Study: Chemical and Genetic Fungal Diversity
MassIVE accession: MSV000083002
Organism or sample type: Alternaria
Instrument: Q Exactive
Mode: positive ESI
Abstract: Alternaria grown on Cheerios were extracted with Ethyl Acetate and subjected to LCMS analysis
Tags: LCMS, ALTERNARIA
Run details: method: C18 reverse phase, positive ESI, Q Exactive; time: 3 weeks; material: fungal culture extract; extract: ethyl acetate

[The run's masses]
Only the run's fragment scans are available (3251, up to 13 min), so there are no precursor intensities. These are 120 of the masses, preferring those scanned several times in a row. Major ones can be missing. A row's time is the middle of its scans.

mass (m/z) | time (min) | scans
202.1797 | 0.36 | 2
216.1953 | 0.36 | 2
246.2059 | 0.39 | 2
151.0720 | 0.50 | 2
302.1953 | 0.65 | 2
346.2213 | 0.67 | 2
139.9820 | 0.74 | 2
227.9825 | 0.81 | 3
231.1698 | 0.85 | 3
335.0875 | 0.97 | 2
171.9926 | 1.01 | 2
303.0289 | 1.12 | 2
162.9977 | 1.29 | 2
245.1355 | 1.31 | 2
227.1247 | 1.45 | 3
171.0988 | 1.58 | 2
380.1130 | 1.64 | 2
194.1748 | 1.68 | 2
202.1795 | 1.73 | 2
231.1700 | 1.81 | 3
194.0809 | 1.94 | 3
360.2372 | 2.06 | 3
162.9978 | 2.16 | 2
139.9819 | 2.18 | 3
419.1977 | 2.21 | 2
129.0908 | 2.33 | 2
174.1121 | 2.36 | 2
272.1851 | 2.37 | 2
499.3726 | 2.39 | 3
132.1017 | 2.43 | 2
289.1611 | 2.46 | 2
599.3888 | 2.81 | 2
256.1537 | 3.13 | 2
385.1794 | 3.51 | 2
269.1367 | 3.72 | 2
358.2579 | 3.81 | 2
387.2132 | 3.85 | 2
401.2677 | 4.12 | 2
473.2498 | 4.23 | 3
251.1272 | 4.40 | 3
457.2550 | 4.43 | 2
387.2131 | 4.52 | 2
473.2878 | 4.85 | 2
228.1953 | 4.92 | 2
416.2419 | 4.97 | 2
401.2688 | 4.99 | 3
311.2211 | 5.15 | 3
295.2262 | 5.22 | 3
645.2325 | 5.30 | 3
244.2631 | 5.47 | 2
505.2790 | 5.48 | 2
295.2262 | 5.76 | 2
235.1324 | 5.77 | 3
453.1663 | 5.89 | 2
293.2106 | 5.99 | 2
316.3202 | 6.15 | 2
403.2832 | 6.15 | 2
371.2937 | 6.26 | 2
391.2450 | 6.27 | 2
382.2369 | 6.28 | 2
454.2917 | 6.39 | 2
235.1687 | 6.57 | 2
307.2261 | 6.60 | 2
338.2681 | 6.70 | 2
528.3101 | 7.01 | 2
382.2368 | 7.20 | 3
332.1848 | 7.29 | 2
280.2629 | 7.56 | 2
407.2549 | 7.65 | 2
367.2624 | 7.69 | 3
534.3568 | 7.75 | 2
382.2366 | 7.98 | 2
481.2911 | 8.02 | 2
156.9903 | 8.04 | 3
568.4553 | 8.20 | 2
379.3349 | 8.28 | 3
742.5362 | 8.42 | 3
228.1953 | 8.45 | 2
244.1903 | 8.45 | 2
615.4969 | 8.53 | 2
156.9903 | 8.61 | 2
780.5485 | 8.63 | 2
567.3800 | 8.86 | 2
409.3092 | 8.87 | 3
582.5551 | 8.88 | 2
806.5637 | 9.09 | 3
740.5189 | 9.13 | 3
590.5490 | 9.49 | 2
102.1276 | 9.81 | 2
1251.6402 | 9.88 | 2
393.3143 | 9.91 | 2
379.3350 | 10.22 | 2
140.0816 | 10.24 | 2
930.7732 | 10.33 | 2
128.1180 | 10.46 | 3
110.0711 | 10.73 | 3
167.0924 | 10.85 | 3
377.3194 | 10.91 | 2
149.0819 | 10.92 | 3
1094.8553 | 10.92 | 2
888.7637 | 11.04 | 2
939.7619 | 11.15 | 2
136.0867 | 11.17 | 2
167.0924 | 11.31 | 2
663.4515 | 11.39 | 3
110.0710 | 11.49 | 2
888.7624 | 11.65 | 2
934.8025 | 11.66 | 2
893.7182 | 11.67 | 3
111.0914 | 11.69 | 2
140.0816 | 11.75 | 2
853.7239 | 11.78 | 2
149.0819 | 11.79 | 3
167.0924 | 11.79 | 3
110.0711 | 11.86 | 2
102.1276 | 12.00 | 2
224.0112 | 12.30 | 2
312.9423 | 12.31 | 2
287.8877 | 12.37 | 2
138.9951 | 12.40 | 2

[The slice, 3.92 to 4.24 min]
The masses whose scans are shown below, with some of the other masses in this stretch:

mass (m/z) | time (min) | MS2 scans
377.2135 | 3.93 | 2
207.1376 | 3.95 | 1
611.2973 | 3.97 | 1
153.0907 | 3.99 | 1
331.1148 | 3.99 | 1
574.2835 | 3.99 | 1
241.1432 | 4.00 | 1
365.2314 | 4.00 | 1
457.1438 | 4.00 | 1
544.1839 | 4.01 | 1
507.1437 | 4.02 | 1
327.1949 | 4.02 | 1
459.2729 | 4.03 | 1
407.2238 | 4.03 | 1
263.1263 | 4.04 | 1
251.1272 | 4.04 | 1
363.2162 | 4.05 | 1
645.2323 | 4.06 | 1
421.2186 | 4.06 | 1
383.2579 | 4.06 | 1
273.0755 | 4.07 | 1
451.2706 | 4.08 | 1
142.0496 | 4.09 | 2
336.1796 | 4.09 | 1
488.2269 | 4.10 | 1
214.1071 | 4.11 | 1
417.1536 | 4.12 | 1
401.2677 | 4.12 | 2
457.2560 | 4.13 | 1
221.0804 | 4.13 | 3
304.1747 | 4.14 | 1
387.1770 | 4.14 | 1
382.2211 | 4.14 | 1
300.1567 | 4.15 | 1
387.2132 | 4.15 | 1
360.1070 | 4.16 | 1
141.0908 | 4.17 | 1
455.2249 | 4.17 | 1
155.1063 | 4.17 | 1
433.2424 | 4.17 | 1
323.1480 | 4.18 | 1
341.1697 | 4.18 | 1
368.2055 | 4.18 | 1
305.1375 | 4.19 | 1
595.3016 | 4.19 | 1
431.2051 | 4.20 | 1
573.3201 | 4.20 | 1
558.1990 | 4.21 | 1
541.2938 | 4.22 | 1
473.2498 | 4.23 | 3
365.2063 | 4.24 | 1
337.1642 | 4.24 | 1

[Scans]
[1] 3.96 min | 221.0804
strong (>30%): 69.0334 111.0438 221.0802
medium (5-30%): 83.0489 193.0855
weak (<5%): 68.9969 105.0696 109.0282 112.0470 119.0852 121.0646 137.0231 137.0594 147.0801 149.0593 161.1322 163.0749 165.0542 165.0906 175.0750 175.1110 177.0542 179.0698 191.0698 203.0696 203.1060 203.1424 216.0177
Assigned ions: 193.0855 C11H13O3+, 191.0698 C11H11O3+, 165.0542 C9H9O3+, 111.0438 C6H7O2+, 83.0489 C5H7O+, 69.0334 C4H5O+. Composition C12H13O4+; not identified further. Confidence 0.99.

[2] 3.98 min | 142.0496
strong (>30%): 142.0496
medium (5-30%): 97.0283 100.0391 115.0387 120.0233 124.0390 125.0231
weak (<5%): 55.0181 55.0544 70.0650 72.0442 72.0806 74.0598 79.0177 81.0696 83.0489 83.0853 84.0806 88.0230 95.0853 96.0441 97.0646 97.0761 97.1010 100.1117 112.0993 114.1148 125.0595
Peaks explained: 125.0231 C6H5O3+, 115.0387 C5H7O3+, 100.0391 C4H6NO2+, 97.0283 C5H5O2+. Composition C6H8NO3+; not identified further. Confidence 0.99.

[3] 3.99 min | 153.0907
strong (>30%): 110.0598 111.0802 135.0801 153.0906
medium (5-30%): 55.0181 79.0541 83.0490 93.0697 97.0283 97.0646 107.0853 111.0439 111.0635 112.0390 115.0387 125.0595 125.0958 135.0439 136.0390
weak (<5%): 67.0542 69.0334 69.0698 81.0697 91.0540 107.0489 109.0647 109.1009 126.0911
Assigned product ions: 135.0801 C9H11O+, 125.0958 C8H13O+, 111.0802 C7H11O+. Composition C9H13O2+; not identified further. Possibly formed in the source. Confidence 1.00.

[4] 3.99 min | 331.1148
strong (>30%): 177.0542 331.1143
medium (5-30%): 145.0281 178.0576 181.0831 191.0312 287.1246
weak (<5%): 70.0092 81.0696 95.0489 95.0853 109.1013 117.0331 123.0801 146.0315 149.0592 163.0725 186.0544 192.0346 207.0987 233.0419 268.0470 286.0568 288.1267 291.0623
Fragments: 287.1246 C15H20NaO4+, 191.0312 C8H8NaO4+, 177.0542 C10H9O3+, 145.0281 C9H5O2+. Composition C16H20NaO6+; not identified further. Confidence 0.93.

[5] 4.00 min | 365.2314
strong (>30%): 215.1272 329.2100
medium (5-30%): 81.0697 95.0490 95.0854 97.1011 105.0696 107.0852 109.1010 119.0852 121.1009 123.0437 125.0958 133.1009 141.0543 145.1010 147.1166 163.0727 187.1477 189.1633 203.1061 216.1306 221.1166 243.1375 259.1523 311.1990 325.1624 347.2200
Assigned ions: 329.2100 C21H29O3+, 215.1272 C11H19O4+. Composition C21H33O5+; not identified further. Confidence 1.00.

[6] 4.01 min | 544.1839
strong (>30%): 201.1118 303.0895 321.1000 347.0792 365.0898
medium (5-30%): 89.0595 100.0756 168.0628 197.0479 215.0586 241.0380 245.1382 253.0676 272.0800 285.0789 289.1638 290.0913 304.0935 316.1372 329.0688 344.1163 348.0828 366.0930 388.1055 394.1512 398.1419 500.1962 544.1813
By mass alone: 100.0756 C5H10NO+, 89.0595 C4H9O2+.

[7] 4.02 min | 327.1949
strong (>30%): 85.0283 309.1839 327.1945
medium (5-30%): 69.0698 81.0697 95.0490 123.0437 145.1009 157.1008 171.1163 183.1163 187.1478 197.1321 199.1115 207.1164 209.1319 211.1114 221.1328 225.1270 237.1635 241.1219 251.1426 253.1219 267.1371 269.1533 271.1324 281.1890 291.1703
Fragments: 309.1839 C21H25O2+, 271.1324 C17H19O3+, 187.1478 C14H19+, 145.1009 C11H13+, 85.0283 C4H5O2+, 69.0698 C5H9+. Composition C21H27O3+; not identified further. Confidence 1.00.

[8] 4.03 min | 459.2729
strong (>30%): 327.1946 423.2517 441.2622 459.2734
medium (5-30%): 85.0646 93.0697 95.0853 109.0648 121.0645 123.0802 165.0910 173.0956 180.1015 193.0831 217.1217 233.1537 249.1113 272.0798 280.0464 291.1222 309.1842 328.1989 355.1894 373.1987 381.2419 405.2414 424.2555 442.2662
Fragments: 441.2622 C27H37O5+, 423.2517 C27H35O4+, 405.2414 C27H33O3+, 327.1946 C21H27O3+, 291.1222 C16H19O5+, 95.0853 C7H11+. Composition C27H39O6+; not identified further. Confidence 0.99. Class: Steroids and steroid derivatives.

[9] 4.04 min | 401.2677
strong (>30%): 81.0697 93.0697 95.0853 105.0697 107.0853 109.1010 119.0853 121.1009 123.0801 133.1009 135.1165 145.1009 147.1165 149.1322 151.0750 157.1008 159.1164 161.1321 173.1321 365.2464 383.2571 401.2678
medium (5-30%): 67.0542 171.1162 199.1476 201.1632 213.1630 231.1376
Fragment formulas: 107.0853 C8H11+, 95.0853 C7H11+, 93.0697 C7H9+, 81.0697 C6H9+. Composition C25H37O4+; not identified further. Confidence 1.00.

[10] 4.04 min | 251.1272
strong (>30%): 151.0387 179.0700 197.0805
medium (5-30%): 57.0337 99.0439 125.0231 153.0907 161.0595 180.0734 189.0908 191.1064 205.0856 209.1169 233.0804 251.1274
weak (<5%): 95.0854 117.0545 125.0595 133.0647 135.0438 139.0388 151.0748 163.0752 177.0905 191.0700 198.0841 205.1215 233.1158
Fragments: 197.0805 C10H13O4+, 179.0700 C10H11O3+, 151.0387 C8H7O3+. Ion C14H19O4+, likely [M+H]+ of C14H18O4; structure open. Confidence 0.84.

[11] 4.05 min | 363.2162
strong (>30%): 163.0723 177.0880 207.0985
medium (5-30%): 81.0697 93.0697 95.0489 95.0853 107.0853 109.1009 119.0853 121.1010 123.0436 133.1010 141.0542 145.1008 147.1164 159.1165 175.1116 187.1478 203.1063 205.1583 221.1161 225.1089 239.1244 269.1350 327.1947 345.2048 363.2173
Precursor loses 2 H2O to 327.1947. Assigned ions: 327.1947 C21H27O3+, 221.1161 C13H17O3+, 187.1478 C14H19+. Best ion formula, uncertain: C21H31O5+. Some main peaks are unassigned, so the spectrum may be mixed.

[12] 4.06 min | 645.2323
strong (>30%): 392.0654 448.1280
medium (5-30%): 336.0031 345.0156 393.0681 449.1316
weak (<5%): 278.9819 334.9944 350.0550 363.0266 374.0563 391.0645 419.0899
Best ion formula, uncertain: C33H39O13+. What was isolated is the M+2 isotope of that ion.

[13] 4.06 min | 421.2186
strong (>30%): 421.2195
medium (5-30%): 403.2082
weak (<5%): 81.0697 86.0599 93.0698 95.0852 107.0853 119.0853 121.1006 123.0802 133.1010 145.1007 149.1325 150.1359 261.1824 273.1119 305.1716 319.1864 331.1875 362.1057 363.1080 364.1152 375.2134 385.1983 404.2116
Precursor loses H2O to 403.2082. Assigned product ions: 403.2082 C21H32NaO6+, 331.1875 C18H28NaO4+. Ion C21H34NaO7+, likely [M+Na]+ of C21H34O7; structure open. Confidence 0.90.

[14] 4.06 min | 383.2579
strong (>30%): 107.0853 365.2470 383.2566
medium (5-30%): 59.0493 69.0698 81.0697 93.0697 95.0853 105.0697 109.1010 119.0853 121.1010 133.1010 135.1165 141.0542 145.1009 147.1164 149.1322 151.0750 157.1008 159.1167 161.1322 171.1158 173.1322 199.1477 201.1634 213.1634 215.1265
Peaks explained: 365.2470 C25H33O2+, 107.0853 C8H11+. Composition C25H35O3+; not identified further. Confidence 0.96.

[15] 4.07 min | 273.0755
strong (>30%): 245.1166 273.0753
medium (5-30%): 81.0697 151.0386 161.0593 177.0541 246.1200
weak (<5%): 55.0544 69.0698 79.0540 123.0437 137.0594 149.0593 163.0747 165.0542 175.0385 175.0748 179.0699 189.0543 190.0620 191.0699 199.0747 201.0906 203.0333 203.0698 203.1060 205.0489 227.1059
Fragment formulas: 203.0698 C12H11O3+, 177.0541 C10H9O3+, 175.0385 C10H7O3+, 161.0593 C10H9O2+, 151.0386 C8H7O3+. Ion C15H13O5+, likely [M+H]+ of C15H12O5; structure open.

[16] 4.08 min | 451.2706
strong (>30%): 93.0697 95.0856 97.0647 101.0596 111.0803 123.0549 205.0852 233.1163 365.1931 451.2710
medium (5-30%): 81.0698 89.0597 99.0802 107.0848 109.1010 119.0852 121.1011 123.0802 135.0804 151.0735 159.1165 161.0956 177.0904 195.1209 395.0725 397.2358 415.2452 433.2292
By mass alone: 123.0549 C6H7N2O+, 111.0803 C7H11O+, 101.0596 C5H9O2+, 95.0856 C7H11+, 93.0697 C7H9+.

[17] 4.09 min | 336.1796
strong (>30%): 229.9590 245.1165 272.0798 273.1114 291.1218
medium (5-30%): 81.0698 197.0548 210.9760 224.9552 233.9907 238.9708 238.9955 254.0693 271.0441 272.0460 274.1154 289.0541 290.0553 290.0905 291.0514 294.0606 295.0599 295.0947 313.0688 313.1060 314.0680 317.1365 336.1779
Precursor loses C2H7N to 291.1218, C3H9NO2 to 245.1165. Fragments: 291.1218 C16H19O5+, 273.1114 C16H17O4+, 245.1165 C15H17O3+, 81.0698 C6H9+. Composition C18H26NO5+; not identified further. Some main peaks are unassigned, so the spectrum may be mixed.

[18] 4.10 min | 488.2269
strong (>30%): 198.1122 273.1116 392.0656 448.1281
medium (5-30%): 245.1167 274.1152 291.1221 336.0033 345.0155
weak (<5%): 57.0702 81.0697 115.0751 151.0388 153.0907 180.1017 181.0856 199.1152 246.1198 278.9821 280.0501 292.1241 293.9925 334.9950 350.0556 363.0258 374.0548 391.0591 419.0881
Peaks explained: 273.1116 C16H17O4+, 245.1167 C15H17O3+, 198.1122 C10H16NO3+. Best ion formula, uncertain: C26H34NO8+. Some main peaks are unassigned, so the spectrum may be mixed.

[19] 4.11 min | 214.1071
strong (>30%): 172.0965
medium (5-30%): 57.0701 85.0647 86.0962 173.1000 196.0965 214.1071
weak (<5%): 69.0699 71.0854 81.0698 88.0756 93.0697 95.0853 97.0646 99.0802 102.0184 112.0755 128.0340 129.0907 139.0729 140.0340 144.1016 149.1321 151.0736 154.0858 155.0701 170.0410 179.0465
Fragments: 172.0965 C8H14NO3+, 86.0962 C5H12N+, 85.0647 C5H9O+, 57.0701 C4H9+. Composition C10H16NO4+; not identified further. Confidence 1.00.

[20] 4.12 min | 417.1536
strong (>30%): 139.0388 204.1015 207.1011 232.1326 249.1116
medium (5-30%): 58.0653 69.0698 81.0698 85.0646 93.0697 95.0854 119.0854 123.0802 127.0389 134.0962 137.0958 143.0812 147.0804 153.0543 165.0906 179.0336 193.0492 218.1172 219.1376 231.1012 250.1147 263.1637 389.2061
Assigned product ions: 249.1116 C14H17O4+, 207.1011 C12H15O3+. Ion C22H25O8+, likely [M+H]+ of C22H24O8; structure open. Confidence 0.90.

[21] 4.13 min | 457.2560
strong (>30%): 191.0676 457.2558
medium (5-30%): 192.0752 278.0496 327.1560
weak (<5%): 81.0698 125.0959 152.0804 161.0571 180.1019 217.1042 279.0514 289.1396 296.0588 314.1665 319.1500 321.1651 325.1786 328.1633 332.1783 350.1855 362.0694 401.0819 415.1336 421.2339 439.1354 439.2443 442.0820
Peaks explained: 439.2443 C25H36NaO5+, 327.1560 C18H24NaO4+, 217.1042 C8H18NaO5+, 191.0676 C9H12NaO3+. Ion C25H38NaO6+, likely [M+Na]+ of C25H38O6; structure open. Confidence 0.80.

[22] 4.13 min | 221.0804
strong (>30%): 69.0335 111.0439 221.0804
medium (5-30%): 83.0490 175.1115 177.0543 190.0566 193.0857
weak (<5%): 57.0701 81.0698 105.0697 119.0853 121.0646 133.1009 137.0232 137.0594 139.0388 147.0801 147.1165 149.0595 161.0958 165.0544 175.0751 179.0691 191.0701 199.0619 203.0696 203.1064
Assigned product ions: 193.0857 C11H13O3+, 177.0543 C10H9O3+, 111.0439 C6H7O2+, 69.0335 C4H5O+. Composition C12H13O4+; not identified further. Confidence 0.99.

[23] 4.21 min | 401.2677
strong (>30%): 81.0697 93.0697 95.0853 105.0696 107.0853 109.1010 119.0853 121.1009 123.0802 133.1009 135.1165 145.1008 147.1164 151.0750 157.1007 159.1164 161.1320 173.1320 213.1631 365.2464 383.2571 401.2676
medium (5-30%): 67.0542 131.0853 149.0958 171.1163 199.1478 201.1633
Assigned product ions: 95.0853 C7H11+, 81.0697 C6H9+. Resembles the [M+H]+ spectrum of terpestacin (CC1=CCC2(C)C(=O)C(=O)C(=C(C)CO)C2CCC(C)C(O)CCC(C)=CCC1, m/z 403.2843); the precursor differs by -H2. So [M+H]+ of C25H36O4. Probably two fewer hydrogens (one more ring or double bond); the site is not known. The scaffold is a hypothesis.

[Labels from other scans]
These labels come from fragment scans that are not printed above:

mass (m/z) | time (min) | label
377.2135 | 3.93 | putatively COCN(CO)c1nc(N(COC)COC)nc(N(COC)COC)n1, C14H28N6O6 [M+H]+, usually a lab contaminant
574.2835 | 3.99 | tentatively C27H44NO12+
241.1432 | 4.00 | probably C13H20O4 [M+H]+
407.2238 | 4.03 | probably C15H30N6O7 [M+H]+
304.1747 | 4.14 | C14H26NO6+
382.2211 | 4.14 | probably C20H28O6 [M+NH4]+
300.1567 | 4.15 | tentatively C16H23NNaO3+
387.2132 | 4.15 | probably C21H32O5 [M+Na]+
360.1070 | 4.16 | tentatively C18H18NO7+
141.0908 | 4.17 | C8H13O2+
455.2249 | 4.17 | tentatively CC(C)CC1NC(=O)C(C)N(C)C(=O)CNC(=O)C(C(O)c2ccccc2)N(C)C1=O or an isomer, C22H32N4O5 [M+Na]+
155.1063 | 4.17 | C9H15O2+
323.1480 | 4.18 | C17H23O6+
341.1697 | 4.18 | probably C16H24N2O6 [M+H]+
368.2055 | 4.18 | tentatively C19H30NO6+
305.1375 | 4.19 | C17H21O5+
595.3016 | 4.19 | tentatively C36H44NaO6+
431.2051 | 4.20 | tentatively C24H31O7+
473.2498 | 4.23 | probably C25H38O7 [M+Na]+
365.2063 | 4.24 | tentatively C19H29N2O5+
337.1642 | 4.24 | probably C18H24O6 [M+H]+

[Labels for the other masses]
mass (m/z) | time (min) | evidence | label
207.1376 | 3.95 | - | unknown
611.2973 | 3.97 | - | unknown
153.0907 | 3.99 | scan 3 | C9H13O2+
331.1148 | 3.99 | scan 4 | C16H20NaO6+
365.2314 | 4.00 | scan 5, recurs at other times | C21H33O5+ (perhaps background, or a peak's tail)
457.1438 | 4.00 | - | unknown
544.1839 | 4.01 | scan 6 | unknown
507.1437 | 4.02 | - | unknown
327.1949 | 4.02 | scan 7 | C21H27O3+
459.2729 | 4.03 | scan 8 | C27H39O6+
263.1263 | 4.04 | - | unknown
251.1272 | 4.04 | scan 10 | probably C14H18O4 [M+H]+
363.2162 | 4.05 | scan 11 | tentatively C21H31O5+ (the spectrum may be mixed)
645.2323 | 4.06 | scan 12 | perhaps an isotope peak of C33H39O13+
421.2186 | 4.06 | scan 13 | probably C21H34O7 [M+Na]+
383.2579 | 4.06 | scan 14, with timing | probably [M+H-H2O]+ of the molecule that gives 401.2677 (C25H36O4)
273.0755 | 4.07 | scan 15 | probably C15H12O5 [M+H]+
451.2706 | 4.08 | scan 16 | unknown
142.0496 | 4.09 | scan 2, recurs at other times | C6H8NO3+ (perhaps background, or a peak's tail)
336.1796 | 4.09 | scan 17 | probably C18H26NO5+ (the spectrum may be mixed)
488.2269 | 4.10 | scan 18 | tentatively C26H34NO8+ (the spectrum may be mixed)
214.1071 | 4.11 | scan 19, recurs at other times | C10H16NO4+ (perhaps background, or a peak's tail)
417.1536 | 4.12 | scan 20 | probably C22H24O8 [M+H]+
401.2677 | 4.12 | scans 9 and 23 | probably C25H36O4 [M+H]+
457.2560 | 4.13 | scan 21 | probably C25H38O6 [M+Na]+
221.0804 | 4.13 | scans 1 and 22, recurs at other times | C12H13O4+ (perhaps background, or a peak's tail)
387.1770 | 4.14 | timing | probably [M+Na]+ of the molecule that gives 382.2211 (C20H28O6)
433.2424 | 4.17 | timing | probably [M+H]+ of the molecule that gives 455.2249 (C22H32N4O5)
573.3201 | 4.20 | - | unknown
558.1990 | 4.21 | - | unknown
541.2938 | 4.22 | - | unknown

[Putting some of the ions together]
- At 4.12 min, 2 masses probably come from one molecule, C25H36O4: 401.2677 [M+H]+ and 383.2579 [M+H-H2O]+.
- At 4.14 min, 2 masses probably come from one molecule, C20H28O6: 382.2211 [M+NH4]+ and 387.1770 [M+Na]+.
- At 4.17 min, 2 masses probably come from one molecule, tentatively CC(C)CC1NC(=O)C(C)N(C)C(=O)CNC(=O)C(C(O)c2ccccc2)N(C)C1=O or an isomer (C22H32N4O5): 455.2249 [M+Na]+ and 433.2424 [M+H]+.